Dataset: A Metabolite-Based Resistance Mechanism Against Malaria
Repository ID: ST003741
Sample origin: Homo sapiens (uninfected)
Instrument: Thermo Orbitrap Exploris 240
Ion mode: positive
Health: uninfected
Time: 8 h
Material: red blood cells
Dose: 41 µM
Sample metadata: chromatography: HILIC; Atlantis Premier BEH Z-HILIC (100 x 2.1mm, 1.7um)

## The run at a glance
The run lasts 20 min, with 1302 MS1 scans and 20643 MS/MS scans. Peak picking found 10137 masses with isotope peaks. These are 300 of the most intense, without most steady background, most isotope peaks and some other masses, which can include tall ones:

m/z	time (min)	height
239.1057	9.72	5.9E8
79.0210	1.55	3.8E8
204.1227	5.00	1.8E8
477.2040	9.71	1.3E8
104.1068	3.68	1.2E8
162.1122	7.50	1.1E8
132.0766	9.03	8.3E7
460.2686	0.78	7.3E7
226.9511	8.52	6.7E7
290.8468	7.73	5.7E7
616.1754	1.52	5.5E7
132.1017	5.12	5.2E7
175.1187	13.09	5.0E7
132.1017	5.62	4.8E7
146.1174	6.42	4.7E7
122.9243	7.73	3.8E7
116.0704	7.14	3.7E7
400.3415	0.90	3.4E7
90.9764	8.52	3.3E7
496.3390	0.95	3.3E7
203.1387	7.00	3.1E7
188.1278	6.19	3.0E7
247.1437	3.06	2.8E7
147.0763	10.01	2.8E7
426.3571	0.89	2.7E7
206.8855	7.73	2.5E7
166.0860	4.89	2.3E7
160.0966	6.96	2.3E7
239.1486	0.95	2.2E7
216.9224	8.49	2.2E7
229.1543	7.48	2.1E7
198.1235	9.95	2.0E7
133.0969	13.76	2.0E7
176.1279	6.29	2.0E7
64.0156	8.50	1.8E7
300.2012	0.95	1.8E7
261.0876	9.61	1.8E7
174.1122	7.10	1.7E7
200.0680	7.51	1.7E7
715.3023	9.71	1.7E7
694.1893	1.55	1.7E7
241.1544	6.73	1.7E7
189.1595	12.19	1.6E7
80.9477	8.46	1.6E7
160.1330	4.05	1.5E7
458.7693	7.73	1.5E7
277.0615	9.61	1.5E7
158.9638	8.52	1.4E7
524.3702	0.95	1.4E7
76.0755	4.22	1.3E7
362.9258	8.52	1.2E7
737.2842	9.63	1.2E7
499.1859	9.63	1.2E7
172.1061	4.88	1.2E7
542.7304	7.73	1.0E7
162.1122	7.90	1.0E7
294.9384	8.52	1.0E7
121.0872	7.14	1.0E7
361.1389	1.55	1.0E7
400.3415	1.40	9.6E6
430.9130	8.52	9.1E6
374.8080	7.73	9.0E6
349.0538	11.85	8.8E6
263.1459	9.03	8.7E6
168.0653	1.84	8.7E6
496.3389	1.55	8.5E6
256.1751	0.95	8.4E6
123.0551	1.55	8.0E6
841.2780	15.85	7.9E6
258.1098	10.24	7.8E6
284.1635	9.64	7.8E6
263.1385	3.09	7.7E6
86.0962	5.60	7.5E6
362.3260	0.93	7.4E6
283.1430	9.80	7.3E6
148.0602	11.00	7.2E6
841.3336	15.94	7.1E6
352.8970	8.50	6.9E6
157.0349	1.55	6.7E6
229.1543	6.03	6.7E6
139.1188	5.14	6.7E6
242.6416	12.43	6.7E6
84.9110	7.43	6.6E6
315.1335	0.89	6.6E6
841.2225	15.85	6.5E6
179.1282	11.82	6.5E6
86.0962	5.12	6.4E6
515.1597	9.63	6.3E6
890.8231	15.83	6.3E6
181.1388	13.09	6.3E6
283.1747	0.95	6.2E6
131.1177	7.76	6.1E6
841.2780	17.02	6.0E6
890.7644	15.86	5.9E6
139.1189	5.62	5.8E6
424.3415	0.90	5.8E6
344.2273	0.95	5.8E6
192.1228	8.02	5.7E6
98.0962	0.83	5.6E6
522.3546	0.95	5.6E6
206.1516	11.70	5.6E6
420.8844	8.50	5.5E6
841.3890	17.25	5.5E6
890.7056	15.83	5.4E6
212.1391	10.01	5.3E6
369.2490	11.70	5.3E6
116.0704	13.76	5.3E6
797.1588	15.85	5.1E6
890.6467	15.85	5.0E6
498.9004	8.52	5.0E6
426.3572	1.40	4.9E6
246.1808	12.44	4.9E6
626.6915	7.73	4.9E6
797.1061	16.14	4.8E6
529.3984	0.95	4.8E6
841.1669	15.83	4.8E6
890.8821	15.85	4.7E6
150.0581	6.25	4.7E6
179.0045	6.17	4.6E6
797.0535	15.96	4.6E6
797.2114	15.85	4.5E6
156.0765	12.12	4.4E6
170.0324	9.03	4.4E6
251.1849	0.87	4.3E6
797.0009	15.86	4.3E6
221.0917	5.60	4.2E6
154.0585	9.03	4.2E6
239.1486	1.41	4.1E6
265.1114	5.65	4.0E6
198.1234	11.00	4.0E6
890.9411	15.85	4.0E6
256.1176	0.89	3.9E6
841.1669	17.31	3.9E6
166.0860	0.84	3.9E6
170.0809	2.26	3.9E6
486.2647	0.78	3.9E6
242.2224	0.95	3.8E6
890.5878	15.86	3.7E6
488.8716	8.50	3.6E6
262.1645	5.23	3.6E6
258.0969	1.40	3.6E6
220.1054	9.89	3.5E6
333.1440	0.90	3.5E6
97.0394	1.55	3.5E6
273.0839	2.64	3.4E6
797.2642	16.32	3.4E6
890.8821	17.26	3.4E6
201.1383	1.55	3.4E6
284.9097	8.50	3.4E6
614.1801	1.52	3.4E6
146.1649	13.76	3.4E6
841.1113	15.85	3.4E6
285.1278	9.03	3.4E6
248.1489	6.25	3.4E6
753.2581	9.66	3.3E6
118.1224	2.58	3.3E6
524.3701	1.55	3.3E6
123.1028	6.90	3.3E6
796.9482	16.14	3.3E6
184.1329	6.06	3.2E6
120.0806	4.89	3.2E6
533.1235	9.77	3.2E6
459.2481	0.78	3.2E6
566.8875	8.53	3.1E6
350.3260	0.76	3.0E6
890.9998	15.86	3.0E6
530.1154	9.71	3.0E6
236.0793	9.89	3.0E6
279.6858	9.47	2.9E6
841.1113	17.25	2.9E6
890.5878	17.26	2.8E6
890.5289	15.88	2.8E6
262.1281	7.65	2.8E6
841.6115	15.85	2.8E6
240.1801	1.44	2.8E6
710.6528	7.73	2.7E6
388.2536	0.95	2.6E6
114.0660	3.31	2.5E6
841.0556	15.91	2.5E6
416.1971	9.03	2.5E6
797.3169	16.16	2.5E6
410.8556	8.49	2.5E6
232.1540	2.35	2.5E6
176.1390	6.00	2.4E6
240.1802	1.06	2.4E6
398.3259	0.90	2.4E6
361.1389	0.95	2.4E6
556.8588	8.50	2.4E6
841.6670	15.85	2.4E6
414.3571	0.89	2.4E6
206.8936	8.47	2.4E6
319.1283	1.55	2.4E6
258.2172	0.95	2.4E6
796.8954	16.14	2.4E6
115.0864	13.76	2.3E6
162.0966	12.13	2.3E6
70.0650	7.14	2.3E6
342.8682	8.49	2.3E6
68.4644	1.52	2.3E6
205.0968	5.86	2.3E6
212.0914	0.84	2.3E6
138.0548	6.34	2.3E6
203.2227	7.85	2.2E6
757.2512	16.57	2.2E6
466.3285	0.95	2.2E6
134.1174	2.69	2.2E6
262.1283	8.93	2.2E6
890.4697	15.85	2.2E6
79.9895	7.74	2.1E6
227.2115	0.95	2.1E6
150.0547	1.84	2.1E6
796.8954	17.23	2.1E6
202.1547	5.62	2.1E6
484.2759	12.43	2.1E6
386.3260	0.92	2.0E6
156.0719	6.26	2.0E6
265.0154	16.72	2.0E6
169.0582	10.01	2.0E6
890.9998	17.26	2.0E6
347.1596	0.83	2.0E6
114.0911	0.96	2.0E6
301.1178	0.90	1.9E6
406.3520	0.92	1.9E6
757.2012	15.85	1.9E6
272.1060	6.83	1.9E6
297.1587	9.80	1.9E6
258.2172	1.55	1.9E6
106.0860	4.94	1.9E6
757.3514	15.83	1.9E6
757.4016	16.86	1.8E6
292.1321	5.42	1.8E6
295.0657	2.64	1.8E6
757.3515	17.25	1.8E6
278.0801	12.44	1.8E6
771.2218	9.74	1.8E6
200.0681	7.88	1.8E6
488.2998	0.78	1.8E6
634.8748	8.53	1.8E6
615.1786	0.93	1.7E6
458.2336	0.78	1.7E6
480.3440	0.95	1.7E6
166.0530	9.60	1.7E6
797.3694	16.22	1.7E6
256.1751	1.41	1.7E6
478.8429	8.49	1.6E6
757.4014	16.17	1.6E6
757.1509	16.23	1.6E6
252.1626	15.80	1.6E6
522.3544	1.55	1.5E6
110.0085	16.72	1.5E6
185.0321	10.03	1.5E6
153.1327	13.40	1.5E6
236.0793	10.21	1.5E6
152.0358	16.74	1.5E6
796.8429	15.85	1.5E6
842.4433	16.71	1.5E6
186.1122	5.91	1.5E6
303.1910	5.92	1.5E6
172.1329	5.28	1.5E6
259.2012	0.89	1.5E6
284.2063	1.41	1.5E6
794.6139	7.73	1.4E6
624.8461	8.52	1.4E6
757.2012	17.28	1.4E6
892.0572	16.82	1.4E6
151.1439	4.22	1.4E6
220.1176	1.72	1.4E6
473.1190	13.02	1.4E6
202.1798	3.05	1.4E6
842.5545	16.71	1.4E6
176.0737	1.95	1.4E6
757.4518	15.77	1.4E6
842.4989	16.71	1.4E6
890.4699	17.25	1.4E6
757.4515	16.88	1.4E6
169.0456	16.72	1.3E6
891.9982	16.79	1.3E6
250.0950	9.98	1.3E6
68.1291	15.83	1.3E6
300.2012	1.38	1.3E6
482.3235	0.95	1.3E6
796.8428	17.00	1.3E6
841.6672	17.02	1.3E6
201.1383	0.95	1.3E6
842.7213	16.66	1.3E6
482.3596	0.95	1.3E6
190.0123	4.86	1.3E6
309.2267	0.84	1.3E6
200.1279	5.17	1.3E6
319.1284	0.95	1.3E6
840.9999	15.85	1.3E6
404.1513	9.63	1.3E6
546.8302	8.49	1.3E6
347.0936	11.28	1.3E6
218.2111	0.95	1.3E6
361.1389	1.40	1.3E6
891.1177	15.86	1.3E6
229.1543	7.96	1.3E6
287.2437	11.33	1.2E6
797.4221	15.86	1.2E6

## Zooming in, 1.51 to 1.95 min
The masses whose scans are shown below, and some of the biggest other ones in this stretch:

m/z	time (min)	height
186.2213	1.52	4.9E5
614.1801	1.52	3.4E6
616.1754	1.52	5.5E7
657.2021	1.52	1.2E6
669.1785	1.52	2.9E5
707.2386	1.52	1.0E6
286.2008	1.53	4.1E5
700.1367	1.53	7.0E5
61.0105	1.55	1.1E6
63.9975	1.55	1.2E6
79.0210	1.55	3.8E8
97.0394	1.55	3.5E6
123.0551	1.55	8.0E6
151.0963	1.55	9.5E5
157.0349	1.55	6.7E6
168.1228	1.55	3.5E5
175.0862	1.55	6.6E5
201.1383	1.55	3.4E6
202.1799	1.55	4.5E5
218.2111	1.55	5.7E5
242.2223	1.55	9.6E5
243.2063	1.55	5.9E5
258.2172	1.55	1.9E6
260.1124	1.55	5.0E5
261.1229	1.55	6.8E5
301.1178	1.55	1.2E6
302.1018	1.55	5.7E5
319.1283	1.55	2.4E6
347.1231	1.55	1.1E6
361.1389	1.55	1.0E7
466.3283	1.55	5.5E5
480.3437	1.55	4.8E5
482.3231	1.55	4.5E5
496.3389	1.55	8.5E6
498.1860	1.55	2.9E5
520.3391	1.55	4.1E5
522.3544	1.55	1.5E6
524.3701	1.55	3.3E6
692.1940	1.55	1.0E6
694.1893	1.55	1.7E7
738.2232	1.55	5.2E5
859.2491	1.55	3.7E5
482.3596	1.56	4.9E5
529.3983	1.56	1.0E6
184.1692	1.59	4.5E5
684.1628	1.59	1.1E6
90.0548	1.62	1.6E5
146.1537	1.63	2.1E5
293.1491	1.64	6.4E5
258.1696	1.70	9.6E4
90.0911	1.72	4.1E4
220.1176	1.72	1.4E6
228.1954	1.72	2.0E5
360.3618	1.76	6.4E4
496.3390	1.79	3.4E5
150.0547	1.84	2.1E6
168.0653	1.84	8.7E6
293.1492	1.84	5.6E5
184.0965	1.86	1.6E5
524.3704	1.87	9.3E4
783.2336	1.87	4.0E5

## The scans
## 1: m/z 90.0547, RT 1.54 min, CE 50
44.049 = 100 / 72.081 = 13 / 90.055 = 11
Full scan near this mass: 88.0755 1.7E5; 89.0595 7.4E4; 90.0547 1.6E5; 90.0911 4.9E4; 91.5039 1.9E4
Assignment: Ion formula C3H8NO2+; adduct and structure open. (p = 1.00). Class: Carboxylic acids and derivatives. Possibly formed in the source.
Assigned peaks: 90.055 C3H8NO2+ precursor | 44.049 C2H6N+ loss of CH2O2

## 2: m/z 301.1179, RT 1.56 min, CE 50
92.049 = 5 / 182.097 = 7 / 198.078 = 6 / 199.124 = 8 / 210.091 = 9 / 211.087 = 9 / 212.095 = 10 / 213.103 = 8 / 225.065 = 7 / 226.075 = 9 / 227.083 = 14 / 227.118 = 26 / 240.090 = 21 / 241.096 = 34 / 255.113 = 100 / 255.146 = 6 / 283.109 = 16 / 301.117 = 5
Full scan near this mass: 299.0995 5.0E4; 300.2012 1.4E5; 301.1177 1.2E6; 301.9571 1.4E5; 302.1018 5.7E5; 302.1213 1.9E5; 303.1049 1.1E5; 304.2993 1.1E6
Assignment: Ion formula C16H17N2O4+; adduct and structure open. (p = 1.00).
Assigned peaks: 301.117 C16H17N2O4+ precursor | 255.113 C15H15N2O2+ loss of CH2O2 | 241.096 C14H13N2O2+ loss of C2H4O2 | 240.090 C14H12N2O2+• | 227.118 C14H15N2O+ loss of C2H2O3 | 225.065 C13H9N2O2+ loss of C3H8O2 | 213.103 C13H13N2O+ loss of C3H4O3 | 211.087 C13H11N2O+ loss of C3H6O3 | 210.091 C14H12NO+ loss of C2H5NO3 | 199.124 C13H15N2+ | 182.097 C13H12N+ | 92.049 C6H6N+

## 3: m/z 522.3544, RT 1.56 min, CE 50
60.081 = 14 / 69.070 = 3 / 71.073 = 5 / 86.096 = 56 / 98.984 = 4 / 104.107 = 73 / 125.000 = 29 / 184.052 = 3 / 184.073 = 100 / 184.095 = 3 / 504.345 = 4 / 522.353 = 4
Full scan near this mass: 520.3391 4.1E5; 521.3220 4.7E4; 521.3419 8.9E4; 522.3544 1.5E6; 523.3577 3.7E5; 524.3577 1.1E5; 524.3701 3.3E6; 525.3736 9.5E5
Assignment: lysophosphatidylcholine; LPC 18:1; C26H52NO7P; [M+H]+.
Assigned peaks: 522.353 C26H53NO7P+ precursor | 504.345 C26H51NO6P+ loss of H2O | 184.073 C5H15NO4P+ | 125.000 C2H6O4P+ | 104.107 C5H14NO+ | 86.096 C5H12N+ | 60.081 C3H10N+

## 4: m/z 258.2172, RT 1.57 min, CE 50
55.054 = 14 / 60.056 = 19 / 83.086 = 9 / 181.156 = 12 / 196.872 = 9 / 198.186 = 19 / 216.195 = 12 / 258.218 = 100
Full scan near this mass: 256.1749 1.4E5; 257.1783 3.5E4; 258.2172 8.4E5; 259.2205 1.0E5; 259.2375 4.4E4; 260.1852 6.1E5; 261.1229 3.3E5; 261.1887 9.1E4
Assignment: C13H28N3O2+; most likely C13H27N3O2 as [M+H]+. No structure assigned. (p = 0.74).
Assigned peaks: 258.218 C13H28N3O2+ precursor | 216.195 C12H26NO2+ loss of CH2N2 | 83.086 C6H11+ | 55.054 C4H7+
Possible structures for C13H27N3O2 [M+H]+ (probability): 0.42 12-(diaminomethylideneamino)dodecanoic acid, NC(N)=NCCCCCCCCCCCC(=O)O | 0.58 not listed

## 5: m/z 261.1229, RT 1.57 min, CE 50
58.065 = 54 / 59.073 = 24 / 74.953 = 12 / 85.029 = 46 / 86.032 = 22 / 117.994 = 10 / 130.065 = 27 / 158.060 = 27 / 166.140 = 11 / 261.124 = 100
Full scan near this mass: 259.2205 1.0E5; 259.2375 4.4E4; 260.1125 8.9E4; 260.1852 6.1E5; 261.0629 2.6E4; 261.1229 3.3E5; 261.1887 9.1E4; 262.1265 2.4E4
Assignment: Ion formula C14H17N2O3+; adduct and structure open. (p = 0.99).
Assigned peaks: 261.124 C14H17N2O3+ precursor | 158.060 C10H8NO+ | 130.065 C9H8N+ | 85.029 C4H5O2+ | 58.065 C3H8N+

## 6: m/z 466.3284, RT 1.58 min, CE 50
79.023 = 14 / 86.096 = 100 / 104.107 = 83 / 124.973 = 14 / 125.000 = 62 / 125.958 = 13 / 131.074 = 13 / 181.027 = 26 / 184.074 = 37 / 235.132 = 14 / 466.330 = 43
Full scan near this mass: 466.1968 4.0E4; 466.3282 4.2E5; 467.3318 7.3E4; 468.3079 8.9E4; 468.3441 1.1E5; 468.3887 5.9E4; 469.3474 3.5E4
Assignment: [M+H]+ of LPC O-15:1, C23H48NO6P. (p = 0.95).
Assigned peaks: 466.330 C23H49NO6P+ precursor | 184.074 C5H15NO4P+ | 181.027 C5H10O5P+ | 125.000 C2H6O4P+ | 104.107 C5H14NO+ | 86.096 C5H12N+

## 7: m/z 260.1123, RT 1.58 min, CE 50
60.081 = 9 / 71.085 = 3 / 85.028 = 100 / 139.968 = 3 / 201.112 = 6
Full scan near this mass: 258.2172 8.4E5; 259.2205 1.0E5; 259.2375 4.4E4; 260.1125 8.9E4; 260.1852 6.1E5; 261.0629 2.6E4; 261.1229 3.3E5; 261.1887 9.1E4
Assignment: Ion formula C11H18NO6+; adduct and structure open. (p = 0.99).
Assigned peaks: 201.112 C10H17O4+ loss of CHNO2 | 85.028 C4H5O2+ | 60.081 C3H10N+

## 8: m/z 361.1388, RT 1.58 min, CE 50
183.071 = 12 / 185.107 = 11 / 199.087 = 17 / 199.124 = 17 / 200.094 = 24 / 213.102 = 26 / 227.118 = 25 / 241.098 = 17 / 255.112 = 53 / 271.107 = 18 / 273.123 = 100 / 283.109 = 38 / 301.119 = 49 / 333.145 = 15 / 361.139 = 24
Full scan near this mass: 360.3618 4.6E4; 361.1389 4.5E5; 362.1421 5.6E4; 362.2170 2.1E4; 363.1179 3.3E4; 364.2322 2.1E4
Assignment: C18H21N2O6+; most likely C18H20N2O6 as [M+H]+. No structure assigned. (p = 0.94).
Assigned peaks: 361.139 C18H21N2O6+ precursor | 301.119 C16H17N2O4+ loss of C2H4O2 | 273.123 C15H17N2O3+ loss of C3H4O3 | 271.107 C15H15N2O3+ loss of C3H6O3 | 241.098 C14H13N2O2+ | 227.118 C14H15N2O+ | 213.102 C13H13N2O+ | 200.094 C12H12N2O+• | 199.124 C13H15N2+ | 199.087 C12H11N2O+ | 185.107 C12H13N2+
Possible structures for C18H20N2O6 [M+H]+ (probability): 0.09 CC1=C(CCC(=O)O)C(=Cc2[nH]c(C=O)c(C)c2CCC(=O)O)NC1=O (in silico) | 0.03 Cc1c(-c2[nH]c(C=O)c(CCC(=O)O)c2C)[nH]c(C=O)c1CCC(=O)O (in silico) | 0.03 Cc1c(C=O)[nH]c(-c2[nH]c(C=O)c(C)c2CCC(=O)O)c1CCC(=O)O (in silico) | 0.85 not listed

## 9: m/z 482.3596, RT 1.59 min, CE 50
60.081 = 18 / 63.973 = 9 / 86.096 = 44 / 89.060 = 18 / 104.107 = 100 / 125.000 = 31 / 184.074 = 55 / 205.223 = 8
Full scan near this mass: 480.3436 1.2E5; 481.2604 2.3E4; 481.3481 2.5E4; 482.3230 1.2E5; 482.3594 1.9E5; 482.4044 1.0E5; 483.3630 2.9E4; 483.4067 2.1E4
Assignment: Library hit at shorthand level: LPC O-16:0 | C24H52NO6P | [M+H]+.
Assigned peaks: 184.074 C5H15NO4P+ | 125.000 C2H6O4P+ | 104.107 C5H14NO+ | 86.096 C5H12N+ | 60.081 C3H10N+

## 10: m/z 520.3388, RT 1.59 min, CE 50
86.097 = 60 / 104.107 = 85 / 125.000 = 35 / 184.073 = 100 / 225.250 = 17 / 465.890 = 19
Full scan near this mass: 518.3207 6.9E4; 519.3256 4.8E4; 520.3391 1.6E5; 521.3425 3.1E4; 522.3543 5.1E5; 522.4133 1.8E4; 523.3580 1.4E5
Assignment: LPC 18:2, C26H50NO7P, [M+H]+; lysophosphatidylcholine by its class-specific fragments.
Assigned peaks: 184.073 C5H15NO4P+ | 125.000 C2H6O4P+ | 104.107 C5H14NO+ | 86.097 C5H12N+

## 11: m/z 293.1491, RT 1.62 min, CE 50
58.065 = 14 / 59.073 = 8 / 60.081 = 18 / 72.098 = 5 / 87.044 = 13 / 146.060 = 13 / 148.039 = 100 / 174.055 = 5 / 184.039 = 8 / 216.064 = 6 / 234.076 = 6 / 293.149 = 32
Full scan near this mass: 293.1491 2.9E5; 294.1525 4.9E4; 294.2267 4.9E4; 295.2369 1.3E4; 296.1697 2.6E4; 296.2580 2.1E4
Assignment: Ion formula C15H21N2O4+; adduct and structure open. (p = 0.98).
Assigned peaks: 293.149 C15H21N2O4+ precursor | 234.076 C12H12NO4+ loss of C3H9N | 174.055 C10H8NO2+ | 148.039 C8H6NO2+ | 146.060 C9H8NO+ | 87.044 C4H7O2+ | 60.081 C3H10N+ | 58.065 C3H8N+

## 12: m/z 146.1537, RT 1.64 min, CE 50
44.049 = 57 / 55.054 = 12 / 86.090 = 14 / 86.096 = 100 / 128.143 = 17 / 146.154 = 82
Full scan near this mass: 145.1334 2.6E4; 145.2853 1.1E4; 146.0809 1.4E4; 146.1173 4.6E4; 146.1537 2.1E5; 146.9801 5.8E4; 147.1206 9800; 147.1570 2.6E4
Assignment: C8H20NO+; most likely C8H19NO as [M+H]+. No structure assigned. (p = 0.97). Class: Organonitrogen compounds.
Assigned peaks: 146.154 C8H20NO+ precursor | 128.143 C8H18N+ loss of H2O | 86.096 C5H12N+ loss of C3H8O | 55.054 C4H7+ | 44.049 C2H6N+
Possible structures for C8H19NO [M+H]+ (probability): 0.07 N,N-dibutylhydroxylamine, CCCCN(O)CCCC | 0.06 4-(butylamino)butan-2-ol, CCCCNCCC(C)O | 0.87 not listed

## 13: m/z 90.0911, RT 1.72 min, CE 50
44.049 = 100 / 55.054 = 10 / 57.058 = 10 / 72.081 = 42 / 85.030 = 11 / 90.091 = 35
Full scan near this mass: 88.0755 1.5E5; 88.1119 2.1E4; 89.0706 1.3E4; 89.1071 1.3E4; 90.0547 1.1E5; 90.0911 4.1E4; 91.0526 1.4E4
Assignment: C4H12NO+; most likely C4H11NO as [M+H]+. No structure assigned. (p = 0.98).
Assigned peaks: 90.091 C4H12NO+ precursor | 72.081 C4H10N+ loss of H2O | 55.054 C4H7+ loss of H2O + NH3 | 44.049 C2H6N+ loss of C2H6O
Possible structures for C4H11NO [M+H]+ (probability): 0.12 Dimethylethanolamine, CN(C)CCO | 0.12 3-aminobutan-1-ol, CC(N)CCO | 0.05 3-(methylamino)propan-1-ol, CNCCCO | 0.05 4-aminobutan-2-ol, CC(O)CCN | 0.04 2-(ethylamino)ethanol, CCNCCO | 0.62 not listed

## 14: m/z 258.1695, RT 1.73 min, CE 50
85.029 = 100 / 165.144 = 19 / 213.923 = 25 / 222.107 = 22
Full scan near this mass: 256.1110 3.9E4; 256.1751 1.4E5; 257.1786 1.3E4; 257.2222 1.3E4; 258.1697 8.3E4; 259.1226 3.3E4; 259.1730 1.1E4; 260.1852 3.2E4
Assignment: Ion formula C13H24NO4+; adduct and structure open. (p = 0.96).
Assigned peaks: 85.029 C4H5O2+

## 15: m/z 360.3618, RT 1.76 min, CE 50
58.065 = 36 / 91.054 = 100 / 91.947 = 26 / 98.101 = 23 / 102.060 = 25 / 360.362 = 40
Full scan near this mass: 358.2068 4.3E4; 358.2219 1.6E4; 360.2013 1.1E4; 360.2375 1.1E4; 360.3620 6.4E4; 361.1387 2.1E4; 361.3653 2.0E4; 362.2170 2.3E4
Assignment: Ion formula C25H46N+; adduct and structure open. (p = 1.00). Class: Benzene and substituted derivatives.
Assigned peaks: 360.362 C25H46N+ precursor | 91.054 C7H7+ | 58.065 C3H8N+

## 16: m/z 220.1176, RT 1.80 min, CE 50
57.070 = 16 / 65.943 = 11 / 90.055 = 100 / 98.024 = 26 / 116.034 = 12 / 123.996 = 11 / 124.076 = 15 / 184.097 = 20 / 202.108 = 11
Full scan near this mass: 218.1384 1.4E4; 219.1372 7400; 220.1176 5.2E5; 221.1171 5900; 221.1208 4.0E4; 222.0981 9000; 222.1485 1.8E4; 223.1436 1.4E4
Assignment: [M+H]+ of C9H17NO5. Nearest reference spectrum pantothenic acid, CC(C)(CO)C(O)C(=O)NCCC(=O)O; the fit is partial, so an isomer is as likely.
Assigned peaks: 202.108 C9H16NO4+ loss of H2O | 184.097 C9H14NO3+ loss of 2 H2O | 124.076 C7H10NO+ | 116.034 C4H6NO3+ | 98.024 C4H4NO2+ | 90.055 C3H8NO2+

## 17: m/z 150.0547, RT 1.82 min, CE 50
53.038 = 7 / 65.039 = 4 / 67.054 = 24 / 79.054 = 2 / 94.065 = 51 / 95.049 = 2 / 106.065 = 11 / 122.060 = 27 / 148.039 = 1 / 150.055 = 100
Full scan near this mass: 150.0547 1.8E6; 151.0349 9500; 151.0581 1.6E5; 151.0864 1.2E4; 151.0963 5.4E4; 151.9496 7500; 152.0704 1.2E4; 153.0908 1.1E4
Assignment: Ion formula C8H8NO2+; adduct and structure open. (p = 1.00). Class: Pyridines and derivatives.
Assigned peaks: 150.055 C8H8NO2+ precursor | 122.060 C7H8NO+ loss of CO | 106.065 C7H8N+ loss of CO2 | 94.065 C6H8N+ loss of C2O2 | 67.054 C5H7+ loss of C3HNO2 | 65.039 C5H5+ loss of C3H3NO2 | 53.038 C4H5+ loss of C4H3NO2

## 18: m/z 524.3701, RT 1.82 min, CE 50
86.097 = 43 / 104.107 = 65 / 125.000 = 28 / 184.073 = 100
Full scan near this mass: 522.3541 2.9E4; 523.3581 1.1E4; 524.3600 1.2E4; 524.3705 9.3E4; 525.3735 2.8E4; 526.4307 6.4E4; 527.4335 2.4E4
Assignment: Ion formula C26H55NO7P+; adduct and structure open. (p = 1.00). Class: Glycerophospholipids.
Assigned peaks: 184.073 C5H15NO4P+ | 125.000 C2H6O4P+ | 104.107 C5H14NO+ | 86.097 C5H12N+

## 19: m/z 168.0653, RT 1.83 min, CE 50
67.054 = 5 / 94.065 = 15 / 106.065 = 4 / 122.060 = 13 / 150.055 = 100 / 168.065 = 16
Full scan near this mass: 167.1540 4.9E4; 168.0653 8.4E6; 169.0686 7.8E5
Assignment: C8H10NO3+; most likely C8H9NO3 as [M+H]+. No structure assigned. (p = 1.00). Class: Pyridines and derivatives.
Assigned peaks: 168.065 C8H10NO3+ precursor | 150.055 C8H8NO2+ loss of H2O | 122.060 C7H8NO+ loss of CH2O2 | 94.065 C6H8N+ loss of C2H2O3 | 67.054 C5H7+
Possible structures for C8H9NO3 [M+H]+ (probability): 0.15 Pyridoxal, Cc1ncc(CO)c(C=O)c1O | 0.85 not listed

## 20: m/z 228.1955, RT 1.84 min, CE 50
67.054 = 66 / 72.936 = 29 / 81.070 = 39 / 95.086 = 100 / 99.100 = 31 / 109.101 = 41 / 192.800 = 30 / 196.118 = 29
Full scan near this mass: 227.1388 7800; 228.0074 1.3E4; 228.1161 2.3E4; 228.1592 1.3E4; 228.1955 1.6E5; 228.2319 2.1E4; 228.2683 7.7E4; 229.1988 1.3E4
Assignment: Ion formula C13H26NO2+; adduct and structure open. (p = 1.00).
Assigned peaks: 109.101 C8H13+ | 95.086 C7H11+ | 81.070 C6H9+ | 67.054 C5H7+

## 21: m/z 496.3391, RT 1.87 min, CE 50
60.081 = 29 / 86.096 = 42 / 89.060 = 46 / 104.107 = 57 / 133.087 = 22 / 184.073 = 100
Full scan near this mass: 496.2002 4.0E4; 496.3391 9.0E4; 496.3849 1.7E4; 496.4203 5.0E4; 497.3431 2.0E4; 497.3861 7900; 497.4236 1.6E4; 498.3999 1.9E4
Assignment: Ion formula C24H51NO7P+; adduct and structure open. (p = 0.99). Class: Glycerophospholipids.
Assigned peaks: 184.073 C5H15NO4P+ | 104.107 C5H14NO+ | 86.096 C5H12N+ | 60.081 C3H10N+

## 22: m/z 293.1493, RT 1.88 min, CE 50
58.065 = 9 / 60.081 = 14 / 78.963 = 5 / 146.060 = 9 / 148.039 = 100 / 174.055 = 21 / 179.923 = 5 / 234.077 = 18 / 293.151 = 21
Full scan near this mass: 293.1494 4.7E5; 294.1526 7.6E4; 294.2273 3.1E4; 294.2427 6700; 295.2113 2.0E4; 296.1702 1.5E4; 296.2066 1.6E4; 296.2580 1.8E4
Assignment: Ion formula C15H21N2O4+; adduct and structure open. (p = 0.98).
Assigned peaks: 293.151 C15H21N2O4+ precursor | 234.077 C12H12NO4+ loss of C3H9N | 174.055 C10H8NO2+ | 148.039 C8H6NO2+ | 146.060 C9H8NO+ | 60.081 C3H10N+ | 58.065 C3H8N+

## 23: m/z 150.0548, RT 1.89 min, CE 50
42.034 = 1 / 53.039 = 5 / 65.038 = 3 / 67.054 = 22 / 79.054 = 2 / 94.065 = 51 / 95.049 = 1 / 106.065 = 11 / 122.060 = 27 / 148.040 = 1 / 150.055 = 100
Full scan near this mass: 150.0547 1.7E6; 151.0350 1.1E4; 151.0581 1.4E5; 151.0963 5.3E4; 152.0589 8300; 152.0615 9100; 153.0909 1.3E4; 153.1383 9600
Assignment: Comes out with scan 19, and the two masses fit one molecule, C8H9NO3, as [M+H]+ there and [M+H-H2O]+ here. So this ion is probably C8H8NO2+.
Assigned peaks: 150.055 C8H8NO2+ precursor | 122.060 C7H8NO+ loss of CO | 106.065 C7H8N+ loss of CO2 | 94.065 C6H8N+ loss of C2O2 | 67.054 C5H7+ loss of C3HNO2 | 65.038 C5H5+ loss of C3H3NO2 | 53.039 C4H5+ loss of C4H3NO2

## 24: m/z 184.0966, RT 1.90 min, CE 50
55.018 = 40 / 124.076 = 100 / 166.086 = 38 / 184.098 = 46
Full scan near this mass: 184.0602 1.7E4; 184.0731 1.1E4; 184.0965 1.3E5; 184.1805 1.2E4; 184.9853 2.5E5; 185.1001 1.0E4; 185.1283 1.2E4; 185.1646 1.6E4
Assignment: Ion formula C9H14NO3+; adduct and structure open. (p = 1.00).
Assigned peaks: 184.098 C9H14NO3+ precursor | 166.086 C9H12NO2+ loss of H2O | 124.076 C7H10NO+ loss of C2H4O2 | 55.018 C3H3O+

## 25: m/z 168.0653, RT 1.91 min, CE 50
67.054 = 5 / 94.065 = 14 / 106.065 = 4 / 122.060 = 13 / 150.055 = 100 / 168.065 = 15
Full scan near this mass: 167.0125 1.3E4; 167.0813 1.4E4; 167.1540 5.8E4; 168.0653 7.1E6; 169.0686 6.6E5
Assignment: C8H10NO3+; most likely C8H9NO3 as [M+H]+. No structure assigned. (p = 1.00). Class: Pyridines and derivatives.
Assigned peaks: 168.065 C8H10NO3+ precursor | 150.055 C8H8NO2+ loss of H2O | 122.060 C7H8NO+ loss of CH2O2 | 106.065 C7H8N+ loss of CH2O3 | 94.065 C6H8N+ loss of C2H2O3 | 67.054 C5H7+
Possible structures for C8H9NO3 [M+H]+ (probability): 0.15 Pyridoxal, Cc1ncc(CO)c(C=O)c1O | 0.85 not listed

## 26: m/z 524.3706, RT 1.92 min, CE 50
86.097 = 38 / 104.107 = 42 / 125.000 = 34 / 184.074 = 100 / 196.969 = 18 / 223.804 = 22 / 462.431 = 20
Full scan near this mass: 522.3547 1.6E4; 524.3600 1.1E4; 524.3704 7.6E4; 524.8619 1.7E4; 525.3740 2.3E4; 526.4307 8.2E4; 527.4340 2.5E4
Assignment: LPC 18:0, C26H54NO7P, [M+H]+; lysophosphatidylcholine by its class-specific fragments.
Assigned peaks: 125.000 C2H6O4P+ | 104.107 C5H14NO+ | 86.097 C5H12N+

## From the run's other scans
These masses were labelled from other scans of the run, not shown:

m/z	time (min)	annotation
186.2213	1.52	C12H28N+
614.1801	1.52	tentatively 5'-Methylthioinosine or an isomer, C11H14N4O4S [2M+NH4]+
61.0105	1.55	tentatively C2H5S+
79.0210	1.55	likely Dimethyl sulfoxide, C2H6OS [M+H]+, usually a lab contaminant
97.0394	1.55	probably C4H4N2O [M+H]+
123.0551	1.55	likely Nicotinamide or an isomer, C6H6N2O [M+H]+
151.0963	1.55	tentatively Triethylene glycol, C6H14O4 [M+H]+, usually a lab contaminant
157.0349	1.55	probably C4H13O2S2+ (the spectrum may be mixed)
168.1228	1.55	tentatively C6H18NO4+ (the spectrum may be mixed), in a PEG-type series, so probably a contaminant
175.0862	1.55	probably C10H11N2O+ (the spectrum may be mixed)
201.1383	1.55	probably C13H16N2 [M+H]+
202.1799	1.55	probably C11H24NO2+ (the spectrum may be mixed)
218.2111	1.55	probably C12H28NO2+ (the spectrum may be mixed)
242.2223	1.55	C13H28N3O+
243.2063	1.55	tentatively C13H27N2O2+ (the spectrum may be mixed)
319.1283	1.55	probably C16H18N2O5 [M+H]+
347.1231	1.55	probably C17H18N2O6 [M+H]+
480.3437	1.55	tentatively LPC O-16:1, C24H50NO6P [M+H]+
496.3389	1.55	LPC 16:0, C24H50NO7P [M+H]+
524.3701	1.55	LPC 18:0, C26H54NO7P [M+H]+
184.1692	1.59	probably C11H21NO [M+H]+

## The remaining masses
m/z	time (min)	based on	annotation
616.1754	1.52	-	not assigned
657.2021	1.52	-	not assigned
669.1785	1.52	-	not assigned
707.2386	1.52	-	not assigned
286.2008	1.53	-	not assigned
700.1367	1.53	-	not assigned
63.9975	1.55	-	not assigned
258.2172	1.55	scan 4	probably C13H27N3O2 [M+H]+
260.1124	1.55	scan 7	C11H18NO6+
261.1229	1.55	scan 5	C14H17N2O3+
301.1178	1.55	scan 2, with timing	probably [M+H-H2O]+ of the molecule that gives 319.1283 (C16H18N2O5)
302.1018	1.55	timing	probably [M+H-NH3]+ of the molecule that gives 319.1283 (C16H18N2O5)
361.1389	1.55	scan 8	probably C18H20N2O6 [M+H]+
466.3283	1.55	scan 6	LPC O-15:1, C23H48NO6P [M+H]+
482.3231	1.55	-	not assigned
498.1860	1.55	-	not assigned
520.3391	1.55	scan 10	LPC 18:2, C26H50NO7P [M+H]+
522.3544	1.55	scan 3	LPC 18:1, C26H52NO7P [M+H]+
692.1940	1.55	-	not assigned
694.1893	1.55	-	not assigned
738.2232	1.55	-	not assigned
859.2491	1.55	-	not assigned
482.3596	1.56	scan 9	putatively LPC O-16:0, C24H52NO6P [M+H]+
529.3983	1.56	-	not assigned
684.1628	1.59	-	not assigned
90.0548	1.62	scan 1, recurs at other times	C3H8NO2+ (perhaps background, or a peak's tail)
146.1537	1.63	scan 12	probably C8H19NO [M+H]+
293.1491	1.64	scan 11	C15H21N2O4+
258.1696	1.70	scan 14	C13H24NO4+
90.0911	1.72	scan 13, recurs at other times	probably C4H11NO [M+H]+ (perhaps background, or a peak's tail)
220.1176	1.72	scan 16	tentatively pantothenic acid or an isomer, C9H17NO5 [M+H]+
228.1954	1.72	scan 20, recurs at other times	C13H26NO2+ (perhaps background, or a peak's tail)
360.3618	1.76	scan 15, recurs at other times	C25H46N+ (perhaps background, or a peak's tail)
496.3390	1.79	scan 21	C24H51NO7P+
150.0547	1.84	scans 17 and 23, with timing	probably [M+H-H2O]+ of the molecule that gives 168.0653 (C8H9NO3)
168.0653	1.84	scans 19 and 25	probably C8H9NO3 [M+H]+
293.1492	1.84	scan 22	C15H21N2O4+
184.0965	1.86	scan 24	C9H14NO3+
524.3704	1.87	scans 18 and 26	LPC 18:0, C26H54NO7P [M+H]+
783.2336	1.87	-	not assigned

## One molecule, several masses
- At 1.55 min, 3 masses probably come from one molecule, C16H18N2O5: 319.1283 [M+H]+, 301.1178 [M+H-H2O]+ and 302.1018 [M+H-NH3]+.
- At 1.84 min, 2 masses probably come from one molecule, C8H9NO3: 168.0653 [M+H]+ and 150.0547 [M+H-H2O]+.